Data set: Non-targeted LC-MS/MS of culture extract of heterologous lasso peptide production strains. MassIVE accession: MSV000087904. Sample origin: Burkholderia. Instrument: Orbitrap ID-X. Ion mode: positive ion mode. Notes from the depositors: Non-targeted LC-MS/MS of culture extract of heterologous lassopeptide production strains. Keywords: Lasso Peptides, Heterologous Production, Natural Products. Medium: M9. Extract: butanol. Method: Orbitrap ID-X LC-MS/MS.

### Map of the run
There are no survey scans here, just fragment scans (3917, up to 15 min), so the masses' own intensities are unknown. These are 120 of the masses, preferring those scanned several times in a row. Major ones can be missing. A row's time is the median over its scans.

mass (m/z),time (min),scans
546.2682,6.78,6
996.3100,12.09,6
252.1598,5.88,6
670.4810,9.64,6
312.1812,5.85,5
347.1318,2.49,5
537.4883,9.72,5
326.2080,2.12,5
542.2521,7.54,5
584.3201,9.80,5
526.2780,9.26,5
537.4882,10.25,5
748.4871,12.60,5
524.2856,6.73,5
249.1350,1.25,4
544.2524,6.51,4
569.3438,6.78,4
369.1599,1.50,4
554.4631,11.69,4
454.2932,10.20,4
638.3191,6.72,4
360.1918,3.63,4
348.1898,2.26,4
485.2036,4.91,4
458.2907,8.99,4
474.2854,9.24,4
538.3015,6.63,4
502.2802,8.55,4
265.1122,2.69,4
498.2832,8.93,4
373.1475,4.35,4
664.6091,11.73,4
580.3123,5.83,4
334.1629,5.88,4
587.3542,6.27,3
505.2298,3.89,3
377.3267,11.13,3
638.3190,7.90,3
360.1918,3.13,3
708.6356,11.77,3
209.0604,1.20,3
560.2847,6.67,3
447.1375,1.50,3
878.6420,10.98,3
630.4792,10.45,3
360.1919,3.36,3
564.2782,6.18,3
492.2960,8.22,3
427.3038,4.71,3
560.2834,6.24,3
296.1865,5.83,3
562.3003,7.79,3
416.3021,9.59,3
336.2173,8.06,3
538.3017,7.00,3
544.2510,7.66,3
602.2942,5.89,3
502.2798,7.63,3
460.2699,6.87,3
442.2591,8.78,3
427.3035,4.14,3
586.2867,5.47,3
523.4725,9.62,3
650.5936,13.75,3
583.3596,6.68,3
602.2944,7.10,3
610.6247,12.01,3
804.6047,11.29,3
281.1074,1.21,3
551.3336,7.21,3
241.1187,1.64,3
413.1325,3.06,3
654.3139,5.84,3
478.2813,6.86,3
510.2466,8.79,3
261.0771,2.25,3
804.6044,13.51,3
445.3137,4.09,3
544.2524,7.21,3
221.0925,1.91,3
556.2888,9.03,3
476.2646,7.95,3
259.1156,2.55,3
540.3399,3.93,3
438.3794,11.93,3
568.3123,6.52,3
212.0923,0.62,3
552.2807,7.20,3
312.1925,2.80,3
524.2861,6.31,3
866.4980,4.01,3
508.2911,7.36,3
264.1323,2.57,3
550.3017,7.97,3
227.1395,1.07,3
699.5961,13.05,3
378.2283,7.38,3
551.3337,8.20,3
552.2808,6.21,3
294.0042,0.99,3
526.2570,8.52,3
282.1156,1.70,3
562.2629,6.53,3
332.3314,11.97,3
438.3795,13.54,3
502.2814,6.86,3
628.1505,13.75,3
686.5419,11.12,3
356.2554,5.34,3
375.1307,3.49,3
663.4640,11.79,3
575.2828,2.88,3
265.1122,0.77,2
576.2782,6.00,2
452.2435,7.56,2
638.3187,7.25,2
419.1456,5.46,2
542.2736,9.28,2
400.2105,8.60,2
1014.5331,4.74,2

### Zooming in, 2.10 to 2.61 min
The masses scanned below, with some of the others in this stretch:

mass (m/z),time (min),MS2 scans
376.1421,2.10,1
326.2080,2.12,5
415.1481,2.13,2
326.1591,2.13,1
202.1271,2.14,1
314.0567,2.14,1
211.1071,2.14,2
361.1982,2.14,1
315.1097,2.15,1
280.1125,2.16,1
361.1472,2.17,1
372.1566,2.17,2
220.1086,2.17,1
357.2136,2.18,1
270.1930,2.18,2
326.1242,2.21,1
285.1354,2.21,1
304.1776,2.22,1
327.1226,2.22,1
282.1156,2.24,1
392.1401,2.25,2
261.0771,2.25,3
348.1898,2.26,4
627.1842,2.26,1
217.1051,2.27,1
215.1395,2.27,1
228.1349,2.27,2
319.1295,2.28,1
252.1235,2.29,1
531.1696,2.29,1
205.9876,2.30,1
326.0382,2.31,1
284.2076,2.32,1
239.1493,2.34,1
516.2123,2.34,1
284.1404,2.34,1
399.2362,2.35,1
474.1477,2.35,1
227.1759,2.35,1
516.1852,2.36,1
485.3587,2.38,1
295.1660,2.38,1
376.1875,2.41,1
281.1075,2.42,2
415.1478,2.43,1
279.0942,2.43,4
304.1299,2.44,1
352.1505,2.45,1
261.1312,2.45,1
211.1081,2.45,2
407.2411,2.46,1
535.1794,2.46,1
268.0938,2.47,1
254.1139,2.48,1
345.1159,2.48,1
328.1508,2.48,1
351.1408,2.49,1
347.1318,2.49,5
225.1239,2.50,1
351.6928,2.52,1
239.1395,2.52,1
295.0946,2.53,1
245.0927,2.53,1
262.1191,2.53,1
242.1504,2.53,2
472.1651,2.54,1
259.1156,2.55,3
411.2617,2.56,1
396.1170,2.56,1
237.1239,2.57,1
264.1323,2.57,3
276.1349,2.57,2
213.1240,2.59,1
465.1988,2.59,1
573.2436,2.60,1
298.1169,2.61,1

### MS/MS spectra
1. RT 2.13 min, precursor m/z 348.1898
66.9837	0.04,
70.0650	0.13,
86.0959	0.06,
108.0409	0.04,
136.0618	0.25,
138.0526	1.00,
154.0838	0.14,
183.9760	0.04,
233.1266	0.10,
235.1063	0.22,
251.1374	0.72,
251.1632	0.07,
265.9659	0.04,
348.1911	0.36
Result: C16H27N3NaO4+; most likely C16H27N3O4 as [M+Na]+. No structure assigned. Confidence 0.96.
Peaks:
  348.1911 C16H27N3NaO4+ precursor
  251.1632 C15H23O3+
  251.1374 C11H20N2NaO3+
  235.1063 C10H16N2NaO3+
  233.1266 C11H18N2NaO2+
  154.0838 C6H13NNaO2+
  138.0526 C5H9NNaO2+
  86.0959 C5H12N+
  70.0650 C4H8N+
Possible structures for C16H27N3O4 [M+Na]+ (probability):
  Ile-Pro-Pro, CCC(C)C(N)C(=O)N1CCCC1C(=O)N1CCCC1C(=O)O, p=38%
  Leu-Pro-Pro, CC(C)CC(N)C(=O)N1CCCC1C(=O)N1CCCC1C(=O)O, p=35%
  other, p=27%

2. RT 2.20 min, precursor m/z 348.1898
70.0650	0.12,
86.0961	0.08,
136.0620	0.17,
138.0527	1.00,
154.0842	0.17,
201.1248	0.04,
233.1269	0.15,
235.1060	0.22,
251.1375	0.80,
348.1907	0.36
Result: C16H27N3NaO4+; most likely C16H27N3O4 as [M+Na]+. No structure assigned. Confidence 0.98.
Peaks:
  348.1907 C16H27N3NaO4+ precursor
  251.1375 C11H20N2NaO3+
  235.1060 C10H16N2NaO3+
  233.1269 C11H18N2NaO2+
  154.0842 C6H13NNaO2+
  138.0527 C5H9NNaO2+
  86.0961 C5H12N+
  70.0650 C4H8N+
Possible structures for C16H27N3O4 [M+Na]+ (probability):
  Ile-Pro-Pro, CCC(C)C(N)C(=O)N1CCCC1C(=O)N1CCCC1C(=O)O, p=38%
  Leu-Pro-Pro, CC(C)CC(N)C(=O)N1CCCC1C(=O)N1CCCC1C(=O)O, p=35%
  other, p=27%

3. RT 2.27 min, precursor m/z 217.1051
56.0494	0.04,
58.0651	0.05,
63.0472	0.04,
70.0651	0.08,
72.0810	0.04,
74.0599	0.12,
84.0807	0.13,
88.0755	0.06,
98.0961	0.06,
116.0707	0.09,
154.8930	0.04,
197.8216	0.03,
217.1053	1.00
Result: Low-mass fragments fit 98.0961 C6H12N+, 88.0755 C4H10NO+, 84.0807 C5H10N+, 74.0599 C3H8NO+, 72.0810 C4H10N+, 70.0651 C4H8N+, 58.0651 C3H8N+, 56.0494 C3H6N+.

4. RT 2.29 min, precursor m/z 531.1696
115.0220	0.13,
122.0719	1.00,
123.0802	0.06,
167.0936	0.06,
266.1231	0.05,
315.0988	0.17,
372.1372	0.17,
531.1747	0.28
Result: Tentative composition C20H23N10O8+. Another ion of the same compound would help confirm this. Confidence 0.62.
Peaks:
  531.1747 C20H23N10O8+ precursor
  372.1372 C11H18N9O6+
  123.0802 C8H11O+
  122.0719 C6H8N3+

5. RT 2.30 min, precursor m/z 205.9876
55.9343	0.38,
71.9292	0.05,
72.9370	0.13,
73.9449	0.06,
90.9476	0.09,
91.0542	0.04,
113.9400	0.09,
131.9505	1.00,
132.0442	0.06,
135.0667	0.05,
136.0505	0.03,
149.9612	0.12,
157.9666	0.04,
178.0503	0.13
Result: Likely inorganic or metal-containing ion. Confidence 0.80.

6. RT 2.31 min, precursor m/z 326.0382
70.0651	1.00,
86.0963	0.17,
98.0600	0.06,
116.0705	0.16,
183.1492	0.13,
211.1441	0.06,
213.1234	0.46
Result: Likely Urothion, CSc1c(C(O)CO)sc2nc3nc(N)[nH]c(=O)c3nc12 (C11H11N5O3S2, [M+H]+). This scan alone may not settle the call. Confidence 0.72.
Peaks:
  98.0600 C5H8NO+
  70.0651 C4H8N+
Possible structures for C11H11N5O3S2 [M+H]+ (probability):
  Urothion, CSc1c(C(O)CO)sc2nc3nc(N)[nH]c(=O)c3nc12, p=72%
  other, p=28%

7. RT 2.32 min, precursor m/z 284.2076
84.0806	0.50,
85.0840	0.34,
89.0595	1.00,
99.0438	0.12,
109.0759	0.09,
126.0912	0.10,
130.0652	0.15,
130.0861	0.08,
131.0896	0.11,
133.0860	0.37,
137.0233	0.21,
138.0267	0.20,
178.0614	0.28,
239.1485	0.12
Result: Tentative composition C12H30NO6+. This scan alone may not settle the call. Confidence 0.80.
Peaks:
  239.1485 C10H23O6+
  133.0860 C6H13O3+
  99.0438 C5H7O2+
  89.0595 C4H9O2+

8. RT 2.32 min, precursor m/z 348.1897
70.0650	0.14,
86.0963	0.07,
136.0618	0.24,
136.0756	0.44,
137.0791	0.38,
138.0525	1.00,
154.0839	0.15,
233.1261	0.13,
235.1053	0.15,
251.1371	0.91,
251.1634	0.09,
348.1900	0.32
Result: C16H27N3NaO4+; most likely C16H27N3O4 as [M+Na]+. No structure assigned. Confidence 0.94.
Peaks:
  348.1900 C16H27N3NaO4+ precursor
  251.1634 C15H23O3+
  251.1371 C11H20N2NaO3+
  235.1053 C10H16N2NaO3+
  233.1261 C11H18N2NaO2+
  154.0839 C6H13NNaO2+
  138.0525 C5H9NNaO2+
  136.0756 C8H10NO+
  86.0963 C5H12N+
  70.0650 C4H8N+
Possible structures for C16H27N3O4 [M+Na]+ (probability):
  Ile-Pro-Pro, CCC(C)C(N)C(=O)N1CCCC1C(=O)N1CCCC1C(=O)O, p=38%
  Leu-Pro-Pro, CC(C)CC(N)C(=O)N1CCCC1C(=O)N1CCCC1C(=O)O, p=35%
  other, p=27%

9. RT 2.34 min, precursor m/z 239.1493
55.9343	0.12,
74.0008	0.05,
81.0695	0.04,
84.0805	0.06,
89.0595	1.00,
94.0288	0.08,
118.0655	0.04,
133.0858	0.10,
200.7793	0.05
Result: Likely pentaethylene glycol, OCCOCCOCCOCCOCCO (C10H22O6, [M+H]+). Confidence 0.71.
Peaks:
  133.0858 C6H13O3+ (*CCOCCOCCO)
  89.0595 C4H9O2+ (*CCOCCO)
  81.0695 C6H9+
Possible structures for C10H22O6 [M+H]+ (probability):
  pentaethylene glycol, OCCOCCOCCOCCOCCO, p=71%
  other, p=29%

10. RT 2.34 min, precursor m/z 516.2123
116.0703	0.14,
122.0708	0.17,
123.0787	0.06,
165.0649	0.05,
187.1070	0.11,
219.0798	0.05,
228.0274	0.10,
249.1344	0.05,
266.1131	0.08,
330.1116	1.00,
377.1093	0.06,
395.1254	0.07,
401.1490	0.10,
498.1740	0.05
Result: Low-mass fragments fit 122.0708 C6H8N3+, 116.0703 C5H10NO2+.

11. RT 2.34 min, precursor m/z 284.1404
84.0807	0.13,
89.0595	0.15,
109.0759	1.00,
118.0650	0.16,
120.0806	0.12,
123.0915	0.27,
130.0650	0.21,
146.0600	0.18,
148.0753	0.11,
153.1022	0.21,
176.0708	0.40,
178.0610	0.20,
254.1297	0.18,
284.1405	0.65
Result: Tentative composition C16H18N3O2+. Confidence 0.68.
Peaks:
  284.1405 C16H18N3O2+ precursor
  254.1297 C15H16N3O+
  178.0610 C8H8N3O2+
  176.0708 C10H10NO2+
  153.1022 C8H13N2O+
  148.0753 C9H10NO+
  146.0600 C9H8NO+
  130.0650 C9H8N+
  123.0915 C7H11N2+
  120.0806 C8H10N+
  118.0650 C8H8N+
  109.0759 C6H9N2+
  84.0807 C5H10N+

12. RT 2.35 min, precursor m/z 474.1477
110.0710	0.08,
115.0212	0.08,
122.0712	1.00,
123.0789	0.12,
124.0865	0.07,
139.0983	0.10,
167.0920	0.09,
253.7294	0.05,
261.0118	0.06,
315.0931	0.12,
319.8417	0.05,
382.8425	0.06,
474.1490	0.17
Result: Low-mass fragments fit 124.0865 C6H10N3+, 122.0712 C6H8N3+, 110.0710 C5H8N3+. Formula candidates: C17H24N5O11+ 0.16.

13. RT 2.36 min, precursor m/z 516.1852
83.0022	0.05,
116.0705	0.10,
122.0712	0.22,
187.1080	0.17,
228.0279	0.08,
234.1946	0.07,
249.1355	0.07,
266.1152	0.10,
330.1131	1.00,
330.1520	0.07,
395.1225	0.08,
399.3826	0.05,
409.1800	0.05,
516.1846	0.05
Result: Low-mass fragments fit 122.0712 C6H8N3+, 116.0705 C5H10NO2+.

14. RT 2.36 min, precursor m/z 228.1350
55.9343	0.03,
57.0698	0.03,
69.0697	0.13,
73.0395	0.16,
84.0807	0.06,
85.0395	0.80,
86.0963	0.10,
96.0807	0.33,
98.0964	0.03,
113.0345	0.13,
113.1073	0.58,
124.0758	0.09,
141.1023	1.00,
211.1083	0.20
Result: C10H18N3O3+; most likely C10H17N3O3 as [M+H]+. No structure assigned. Confidence 0.96.
Peaks:
  211.1083 C10H15N2O3+
  141.1023 C7H13N2O+
  124.0758 C7H10NO+
  113.1073 C6H13N2+
  113.0345 C4H5N2O2+
  96.0807 C6H10N+
  86.0963 C5H12N+
  85.0395 C3H5N2O+
  84.0807 C5H10N+
  73.0395 C2H5N2O+
  69.0697 C5H9+
Possible structures for C10H17N3O3 [M+H]+ (probability):
  Cordycedipeptide A, CCC(C)C1NC(=O)C(CC(N)=O)NC1=O, p=38%
  CC(C)CC1NC(=O)C(CC(N)=O)NC1=O, p=18%
  other, p=44%

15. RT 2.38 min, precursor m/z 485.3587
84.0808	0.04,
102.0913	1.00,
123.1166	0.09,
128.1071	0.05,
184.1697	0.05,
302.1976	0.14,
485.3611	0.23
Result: Likely CC1(C)CC(OC(=O)CCC(=O)OC2CC(C)(C)N(CCO)C(C)(C)C2)CC(C)(C)N1CCO (C26H48N2O6, [M+H]+). Confidence 0.72.
Peaks:
  485.3611 C26H49N2O6+ precursor
  184.1697 C11H22NO+ (*C1CC(C)(C)N(CCO)C(C)(C)C1)
  128.1071 C7H14NO+
  123.1166 C9H15+
  102.0913 C5H12NO+
Possible structures for C26H48N2O6 [M+H]+ (probability):
  CC1(C)CC(OC(=O)CCC(=O)OC2CC(C)(C)N(CCO)C(C)(C)C2)CC(C)(C)N1CCO, p=72%
  CCON1C(C)(C)CC(OC(=O)CCC(=O)OC2CC(C)(C)N(OCC)C(C)(C)C2)CC1(C)C, p=4%
  other, p=24%

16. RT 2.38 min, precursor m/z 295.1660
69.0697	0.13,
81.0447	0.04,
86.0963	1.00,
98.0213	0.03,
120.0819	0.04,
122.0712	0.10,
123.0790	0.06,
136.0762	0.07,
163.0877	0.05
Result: [M+H]+ of C15H22N2O4; a weak lead is Ile-Tyr, CCC(C)C(N)C(=O)NC(Cc1ccc(O)cc1)C(=O)O or something close to it. Confidence 0.51.
Peaks:
  136.0762 C8H10NO+
  86.0963 C5H12N+
  81.0447 C4H5N2+
  69.0697 C5H9+

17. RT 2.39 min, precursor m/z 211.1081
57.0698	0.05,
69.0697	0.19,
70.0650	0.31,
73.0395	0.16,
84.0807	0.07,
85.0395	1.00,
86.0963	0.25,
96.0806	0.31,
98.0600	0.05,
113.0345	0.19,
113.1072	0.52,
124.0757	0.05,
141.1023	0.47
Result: Composition C10H15N2O3+; not identified further. Confidence 0.94.
Peaks:
  141.1023 C7H13N2O+
  124.0757 C7H10NO+
  113.1072 C6H13N2+
  113.0345 C4H5N2O2+
  98.0600 C5H8NO+
  96.0806 C6H10N+
  86.0963 C5H12N+
  85.0395 C3H5N2O+
  84.0807 C5H10N+
  73.0395 C2H5N2O+
  70.0650 C4H8N+
  69.0697 C5H9+
  57.0698 C4H9+
Possible structures for C10H14N2O3 [M+H]+ (probability):
  1-acetyl-3-(2-methylpropylidene)piperazine-2,5-dione, CC(=O)N1CC(=O)NC(=CC(C)C)C1=O, p=15%
  other, p=85%

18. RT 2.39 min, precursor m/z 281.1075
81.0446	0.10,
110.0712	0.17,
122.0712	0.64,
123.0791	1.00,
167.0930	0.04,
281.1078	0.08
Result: Formula candidates: C12H17N4O2S+ 0.83. The first would be C12H16N4O2S as [M+H]+. If C12H17N4O2S+: fragments: 122.0712 C6H8N3+, 110.0712 C5H8N3+, 81.0446 C4H5N2+.

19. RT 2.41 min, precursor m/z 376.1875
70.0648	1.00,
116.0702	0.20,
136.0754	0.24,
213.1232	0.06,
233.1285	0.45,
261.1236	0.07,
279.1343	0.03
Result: Likely Tyr-Pro-Pro, NC(Cc1ccc(O)cc1)C(=O)N1CCCC1C(=O)N1CCCC1C(=O)O or a close isomer (C19H25N3O5, [M+H]+). Confidence 0.74. Class: Polypeptides.
Peaks:
  261.1236 C14H17N2O3+
  233.1285 C13H17N2O2+
  213.1232 C10H17N2O3+
  136.0754 C8H10NO+
  116.0702 C5H10NO2+
  70.0648 C4H8N+

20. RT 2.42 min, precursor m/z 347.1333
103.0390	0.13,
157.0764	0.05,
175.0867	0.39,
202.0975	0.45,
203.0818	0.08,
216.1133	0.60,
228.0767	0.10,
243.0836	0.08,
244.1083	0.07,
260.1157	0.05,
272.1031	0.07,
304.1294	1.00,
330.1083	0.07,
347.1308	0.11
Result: Composition C16H19N4O5+; not identified further. Confidence 0.99.
Peaks:
  347.1308 C16H19N4O5+ precursor
  330.1083 C16H16N3O5+
  304.1294 C15H18N3O4+
  272.1031 C14H14N3O3+
  244.1083 C13H14N3O2+
  228.0767 C12H10N3O2+
  216.1133 C12H14N3O+
  203.0818 C11H11N2O2+
  202.0975 C11H12N3O+
  175.0867 C10H11N2O+
  157.0764 C10H9N2+
  103.0390 C4H7O3+

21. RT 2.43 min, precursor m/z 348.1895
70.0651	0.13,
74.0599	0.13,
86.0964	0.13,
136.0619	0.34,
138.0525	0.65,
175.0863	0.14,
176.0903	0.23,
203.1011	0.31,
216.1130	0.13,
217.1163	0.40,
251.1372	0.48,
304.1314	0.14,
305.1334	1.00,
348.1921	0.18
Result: C16H27N3NaO4+; most likely C16H27N3O4 as [M+Na]+. No structure assigned. This scan alone may not settle the call. Confidence 0.87.
Peaks:
  348.1921 C16H27N3NaO4+ precursor
  305.1334 C13H20N3NaO4+•
  251.1372 C11H20N2NaO3+
  217.1163 C7H18N2NaO4+
  216.1130 C12H17NaO2+•
  203.1011 C6H16N2NaO4+
  175.0863 C10H11N2O+
  138.0525 C5H9NNaO2+
  86.0964 C5H12N+
  74.0599 C3H8NO+
  70.0651 C4H8N+
Possible structures for C16H27N3O4 [M+Na]+ (probability):
  Ile-Pro-Pro, CCC(C)C(N)C(=O)N1CCCC1C(=O)N1CCCC1C(=O)O, p=14%
  Leu-Pro-Pro, CC(C)CC(N)C(=O)N1CCCC1C(=O)N1CCCC1C(=O)O, p=4%
  other, p=82%

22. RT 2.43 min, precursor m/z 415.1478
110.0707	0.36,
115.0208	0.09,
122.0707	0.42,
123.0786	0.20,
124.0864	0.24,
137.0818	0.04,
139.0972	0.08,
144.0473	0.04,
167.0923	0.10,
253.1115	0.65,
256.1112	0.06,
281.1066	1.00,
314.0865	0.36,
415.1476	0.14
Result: Low-mass fragments fit 139.0972 C6H11N4+, 124.0864 C6H10N3+, 122.0707 C6H8N3+, 110.0707 C5H8N3+. Formula candidates: C17H27N4O4S2+ 0.11.

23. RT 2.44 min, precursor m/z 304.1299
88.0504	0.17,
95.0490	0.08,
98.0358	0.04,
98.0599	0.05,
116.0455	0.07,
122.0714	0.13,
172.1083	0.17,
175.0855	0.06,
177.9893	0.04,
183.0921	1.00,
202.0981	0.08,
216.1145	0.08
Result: Level 4: C15H18N3O4+.
Peaks:
  202.0981 C11H12N3O+
  183.0921 C12H11N2+
  172.1083 C7H14N3O2+
  122.0714 C6H8N3+
  116.0455 C3H6N3O2+
  98.0599 C5H8NO+
  98.0358 C3H4N3O+
  95.0490 C6H7O+

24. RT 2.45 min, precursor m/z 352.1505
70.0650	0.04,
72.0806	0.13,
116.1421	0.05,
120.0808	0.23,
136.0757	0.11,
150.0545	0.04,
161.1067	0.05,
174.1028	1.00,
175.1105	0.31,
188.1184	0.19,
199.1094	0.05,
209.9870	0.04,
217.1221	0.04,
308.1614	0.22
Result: Tentative composition C16H22N3O6+. This spectrum alone may not be enough to confirm it. Confidence 0.58.
Peaks:
  308.1614 C15H22N3O4+
  217.1221 C14H17O2+
  188.1184 C11H14N3+
  175.1105 C10H13N3+•
  174.1028 C10H12N3+
  161.1067 C10H13N2+
  150.0545 C8H8NO2+
  136.0757 C8H10NO+
  120.0808 C8H10N+
  72.0806 C4H10N+
  70.0650 C4H8N+
Possible structures for C16H21N3O6 [M+H]+ (probability):
  Phe-Glu-Gly, NC(Cc1ccccc1)C(=O)NC(CCC(=O)O)C(=O)NCC(=O)O, p=40%
  other, p=60%

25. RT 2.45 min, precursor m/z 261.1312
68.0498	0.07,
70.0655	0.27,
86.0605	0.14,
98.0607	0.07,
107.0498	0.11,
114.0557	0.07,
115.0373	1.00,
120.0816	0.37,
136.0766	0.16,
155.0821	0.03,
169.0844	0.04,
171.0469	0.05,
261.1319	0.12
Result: Low-mass fragments fit 107.0498 C7H7O+, 98.0607 C5H8NO+, 86.0605 C4H8NO+, 70.0655 C4H8N+, 68.0498 C4H6N+.

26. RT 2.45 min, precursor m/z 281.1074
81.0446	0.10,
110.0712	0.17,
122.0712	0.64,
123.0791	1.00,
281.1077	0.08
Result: Formula candidates: C12H17N4O2S+ 0.90. The first would be C12H16N4O2S as [M+H]+. If C12H17N4O2S+: assigned product ions: 122.0712 C6H8N3+, 110.0712 C5H8N3+, 81.0446 C4H5N2+.

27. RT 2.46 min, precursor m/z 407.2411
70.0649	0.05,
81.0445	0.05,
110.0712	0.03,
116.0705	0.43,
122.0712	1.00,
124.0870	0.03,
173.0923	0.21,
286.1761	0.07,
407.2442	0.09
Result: Tentative composition C19H31N6O4+. Another ion of the same compound would help confirm this. Confidence 0.55.
Peaks:
  407.2442 C19H31N6O4+ precursor
  286.1761 C13H24N3O4+
  173.0923 C7H13N2O3+
  122.0712 C6H8N3+
  116.0705 C5H10NO2+
  81.0445 C4H5N2+
  70.0649 C4H8N+

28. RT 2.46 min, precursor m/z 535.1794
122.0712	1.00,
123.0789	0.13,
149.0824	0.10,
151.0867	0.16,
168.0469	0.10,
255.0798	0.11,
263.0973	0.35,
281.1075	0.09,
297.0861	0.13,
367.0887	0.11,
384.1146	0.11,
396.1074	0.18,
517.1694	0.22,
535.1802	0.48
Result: Neutral losses: H2O to 517.1694. Formula candidates: C28H25F2N4O5+ 0.52; C25H26F3N4O6+ 0.20. If C28H25F2N4O5+: assigned product ions: 517.1694 C28H23F2N4O4+, 297.0861 C16H13N2O4+, 263.0973 C17H12FN2+, 255.0798 C19H11O+, 168.0469 C5H8F2NO3+, 122.0712 C6H8N3+.

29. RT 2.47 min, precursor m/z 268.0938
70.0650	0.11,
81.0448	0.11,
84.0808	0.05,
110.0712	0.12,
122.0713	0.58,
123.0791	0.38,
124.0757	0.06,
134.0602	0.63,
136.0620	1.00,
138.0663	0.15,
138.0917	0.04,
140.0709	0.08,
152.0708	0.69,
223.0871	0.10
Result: Low-mass fragments fit 152.0708 C8H10NO2+, 140.0709 C7H10NO2+, 138.0663 C6H8N3O+, 124.0757 C7H10NO+, 122.0713 C6H8N3+, 110.0712 C5H8N3+, 84.0808 C5H10N+, 81.0448 C4H5N2+, 70.0650 C4H8N+.

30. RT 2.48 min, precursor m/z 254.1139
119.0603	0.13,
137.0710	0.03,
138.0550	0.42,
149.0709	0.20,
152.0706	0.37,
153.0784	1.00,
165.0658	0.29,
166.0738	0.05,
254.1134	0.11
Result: Composition C11H16N3O4+; not identified further. Confidence 0.96.
Peaks:
  254.1134 C11H16N3O4+ precursor
  165.0658 C8H9N2O2+
  153.0784 C8H11NO2+•
  152.0706 C8H10NO2+
  149.0709 C8H9N2O+
  138.0550 C7H8NO2+
  119.0603 C7H7N2+

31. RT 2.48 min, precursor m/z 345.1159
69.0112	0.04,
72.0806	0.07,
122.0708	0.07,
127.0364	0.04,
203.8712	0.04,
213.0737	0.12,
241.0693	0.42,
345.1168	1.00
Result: Neutral losses: C5H8O4 to 213.0737. Low-mass fragments fit 122.0708 C6H8N3+, 72.0806 C4H10N+.

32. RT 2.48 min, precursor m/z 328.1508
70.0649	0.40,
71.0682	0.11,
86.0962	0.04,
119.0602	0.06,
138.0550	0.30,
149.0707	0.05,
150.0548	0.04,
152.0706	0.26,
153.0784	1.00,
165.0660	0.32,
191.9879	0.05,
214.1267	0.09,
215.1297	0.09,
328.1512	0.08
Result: Low-mass fragments fit 152.0706 C8H10NO2+, 138.0550 C7H8NO2+, 119.0602 C7H7N2+, 70.0649 C4H8N+. Formula candidates: C14H22N3O6+ 0.38.

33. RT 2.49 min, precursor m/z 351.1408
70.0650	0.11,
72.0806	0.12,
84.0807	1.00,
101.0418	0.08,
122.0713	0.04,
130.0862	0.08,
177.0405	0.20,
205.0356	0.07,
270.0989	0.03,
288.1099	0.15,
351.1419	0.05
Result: C14H27N2O4S2+; most likely C14H26N2O4S2 as [M+H]+. No structure assigned. Confidence 0.91.
Peaks:
  351.1419 C14H27N2O4S2+ precursor
  205.0356 C8H13O2S2+
  177.0405 C7H13OS2+
  130.0862 C6H12NO2+
  101.0418 C5H9S+
  84.0807 C5H10N+
  72.0806 C4H10N+
  70.0650 C4H8N+

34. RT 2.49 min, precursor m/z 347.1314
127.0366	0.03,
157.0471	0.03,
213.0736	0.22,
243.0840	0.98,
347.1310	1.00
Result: Tentative composition C13H24NaO9+. Confidence 0.57.
Peaks:
  347.1310 C13H24NaO9+ precursor
  243.0840 C9H16NaO6+
  213.0736 C8H14NaO5+

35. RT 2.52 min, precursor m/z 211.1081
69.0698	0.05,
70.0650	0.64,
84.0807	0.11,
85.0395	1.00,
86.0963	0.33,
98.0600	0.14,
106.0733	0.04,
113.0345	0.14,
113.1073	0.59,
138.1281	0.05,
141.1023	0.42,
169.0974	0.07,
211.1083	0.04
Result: Composition C10H15N2O3+; not identified further. Confidence 0.99.
Peaks:
  211.1083 C10H15N2O3+ precursor
  169.0974 C8H13N2O2+
  141.1023 C7H13N2O+
  113.1073 C6H13N2+
  113.0345 C4H5N2O2+
  98.0600 C5H8NO+
  86.0963 C5H12N+
  85.0395 C3H5N2O+
  84.0807 C5H10N+
  70.0650 C4H8N+
  69.0698 C5H9+

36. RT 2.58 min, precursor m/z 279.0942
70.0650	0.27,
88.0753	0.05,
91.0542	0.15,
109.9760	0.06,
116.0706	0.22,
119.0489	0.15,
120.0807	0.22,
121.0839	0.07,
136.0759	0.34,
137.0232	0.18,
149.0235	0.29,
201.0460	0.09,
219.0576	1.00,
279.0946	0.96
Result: Low-mass fragments fit 136.0759 C8H10NO+, 120.0807 C8H10N+, 116.0706 C5H10NO2+, 91.0542 C7H7+, 88.0753 C4H10NO+, 70.0650 C4H8N+.

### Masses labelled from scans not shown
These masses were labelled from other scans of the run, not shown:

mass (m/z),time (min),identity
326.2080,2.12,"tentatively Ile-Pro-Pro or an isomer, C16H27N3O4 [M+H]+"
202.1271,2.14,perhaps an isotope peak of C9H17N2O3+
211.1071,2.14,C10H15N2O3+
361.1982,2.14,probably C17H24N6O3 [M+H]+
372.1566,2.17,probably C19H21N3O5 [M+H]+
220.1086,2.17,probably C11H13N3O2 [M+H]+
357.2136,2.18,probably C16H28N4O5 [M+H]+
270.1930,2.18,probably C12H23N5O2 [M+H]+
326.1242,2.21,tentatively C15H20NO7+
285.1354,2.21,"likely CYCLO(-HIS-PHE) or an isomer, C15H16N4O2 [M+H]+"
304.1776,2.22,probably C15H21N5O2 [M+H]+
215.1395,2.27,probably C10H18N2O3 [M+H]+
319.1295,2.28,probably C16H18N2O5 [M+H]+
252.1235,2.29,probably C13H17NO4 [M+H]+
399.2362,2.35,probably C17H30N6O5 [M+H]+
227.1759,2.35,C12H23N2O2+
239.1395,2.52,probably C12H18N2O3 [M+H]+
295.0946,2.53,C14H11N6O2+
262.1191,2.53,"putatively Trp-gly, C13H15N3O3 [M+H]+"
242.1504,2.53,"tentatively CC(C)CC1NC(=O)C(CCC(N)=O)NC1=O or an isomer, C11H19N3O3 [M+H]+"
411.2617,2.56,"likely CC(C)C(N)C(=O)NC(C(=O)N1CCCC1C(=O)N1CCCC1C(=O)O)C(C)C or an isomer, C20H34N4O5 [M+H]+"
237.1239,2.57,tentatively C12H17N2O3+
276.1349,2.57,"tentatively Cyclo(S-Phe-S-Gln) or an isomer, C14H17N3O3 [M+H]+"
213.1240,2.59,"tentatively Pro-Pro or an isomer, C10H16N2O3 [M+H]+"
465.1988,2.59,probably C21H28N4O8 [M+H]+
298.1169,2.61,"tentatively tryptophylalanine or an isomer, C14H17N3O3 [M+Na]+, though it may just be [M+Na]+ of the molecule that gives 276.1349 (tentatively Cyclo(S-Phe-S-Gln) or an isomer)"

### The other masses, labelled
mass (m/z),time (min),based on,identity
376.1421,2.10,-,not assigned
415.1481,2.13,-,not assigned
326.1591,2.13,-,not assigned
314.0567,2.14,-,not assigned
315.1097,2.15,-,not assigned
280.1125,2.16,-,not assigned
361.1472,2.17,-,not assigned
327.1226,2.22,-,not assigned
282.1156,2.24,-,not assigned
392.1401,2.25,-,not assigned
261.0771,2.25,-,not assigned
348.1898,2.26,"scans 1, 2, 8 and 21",probably C16H27N3O4 [M+Na]+
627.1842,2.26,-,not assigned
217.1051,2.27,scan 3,not assigned
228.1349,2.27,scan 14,probably C10H17N3O3 [M+H]+
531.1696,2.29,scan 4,tentatively C20H23N10O8+
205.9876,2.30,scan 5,probably an inorganic or metal-containing ion
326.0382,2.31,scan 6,"likely Urothion, C11H11N5O3S2 [M+H]+"
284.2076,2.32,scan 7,tentatively C12H30NO6+
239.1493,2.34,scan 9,"likely pentaethylene glycol, C10H22O6 [M+H]+, usually a lab contaminant"
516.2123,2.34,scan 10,not assigned
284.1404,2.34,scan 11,tentatively C16H18N3O2+
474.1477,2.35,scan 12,not assigned
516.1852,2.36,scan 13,not assigned
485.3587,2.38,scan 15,"likely CC1(C)CC(OC(=O)CCC(=O)OC2CC(C)(C)N(CCO)C(C)(C)C2)CC(C)(C)N1CCO, C26H48N2O6 [M+H]+, usually a lab contaminant"
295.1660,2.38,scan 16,"tentatively Ile-Tyr or an isomer, C15H22N2O4 [M+H]+"
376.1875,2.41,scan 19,"likely Tyr-Pro-Pro or an isomer, C19H25N3O5 [M+H]+"
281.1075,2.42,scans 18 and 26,not assigned
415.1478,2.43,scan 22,not assigned
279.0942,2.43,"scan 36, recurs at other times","not assigned (perhaps background, or a peak's tail)"
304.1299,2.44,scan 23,C15H18N3O4+
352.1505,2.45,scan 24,tentatively C16H22N3O6+
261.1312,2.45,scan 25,not assigned
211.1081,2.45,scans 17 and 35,C10H15N2O3+
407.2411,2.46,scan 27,tentatively C19H31N6O4+
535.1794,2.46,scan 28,not assigned
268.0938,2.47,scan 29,not assigned
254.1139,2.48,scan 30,C11H16N3O4+
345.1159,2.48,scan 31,not assigned
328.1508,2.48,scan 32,not assigned
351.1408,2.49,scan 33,probably C14H26N2O4S2 [M+H]+
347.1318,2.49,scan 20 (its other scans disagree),C16H19N4O5+
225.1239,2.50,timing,probably [M+H-NH3]+ of the molecule that gives 242.1504 (tentatively CC(C)CC1NC(=O)C(CCC(N)=O)NC1=O or an isomer)
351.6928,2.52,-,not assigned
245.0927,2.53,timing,probably [M+H-NH3]+ of the molecule that gives 262.1191 (putatively Trp-gly)
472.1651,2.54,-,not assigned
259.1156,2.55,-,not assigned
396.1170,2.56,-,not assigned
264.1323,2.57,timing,probably [M+Na]+ of the molecule that gives 242.1504 (tentatively CC(C)CC1NC(=O)C(CCC(N)=O)NC1=O or an isomer)
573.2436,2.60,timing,probably [2M+Na]+ of the molecule that gives 276.1349 (tentatively Cyclo(S-Phe-S-Gln) or an isomer)

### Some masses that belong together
- At 2.53 min, 2 masses probably come from one molecule, putatively Trp-gly (C13H15N3O3): 262.1191 [M+H]+ and 245.0927 [M+H-NH3]+.
- At 2.53 min, 3 masses probably come from one molecule, tentatively CC(C)CC1NC(=O)C(CCC(N)=O)NC1=O or an isomer (C11H19N3O3): 242.1504 [M+H]+, 264.1323 [M+Na]+ and 225.1239 [M+H-NH3]+.
- At 2.57 min, 2 masses probably come from one molecule, tentatively Cyclo(S-Phe-S-Gln) or an isomer (C14H17N3O3): 276.1349 [M+H]+ and 573.2436 [2M+Na]+.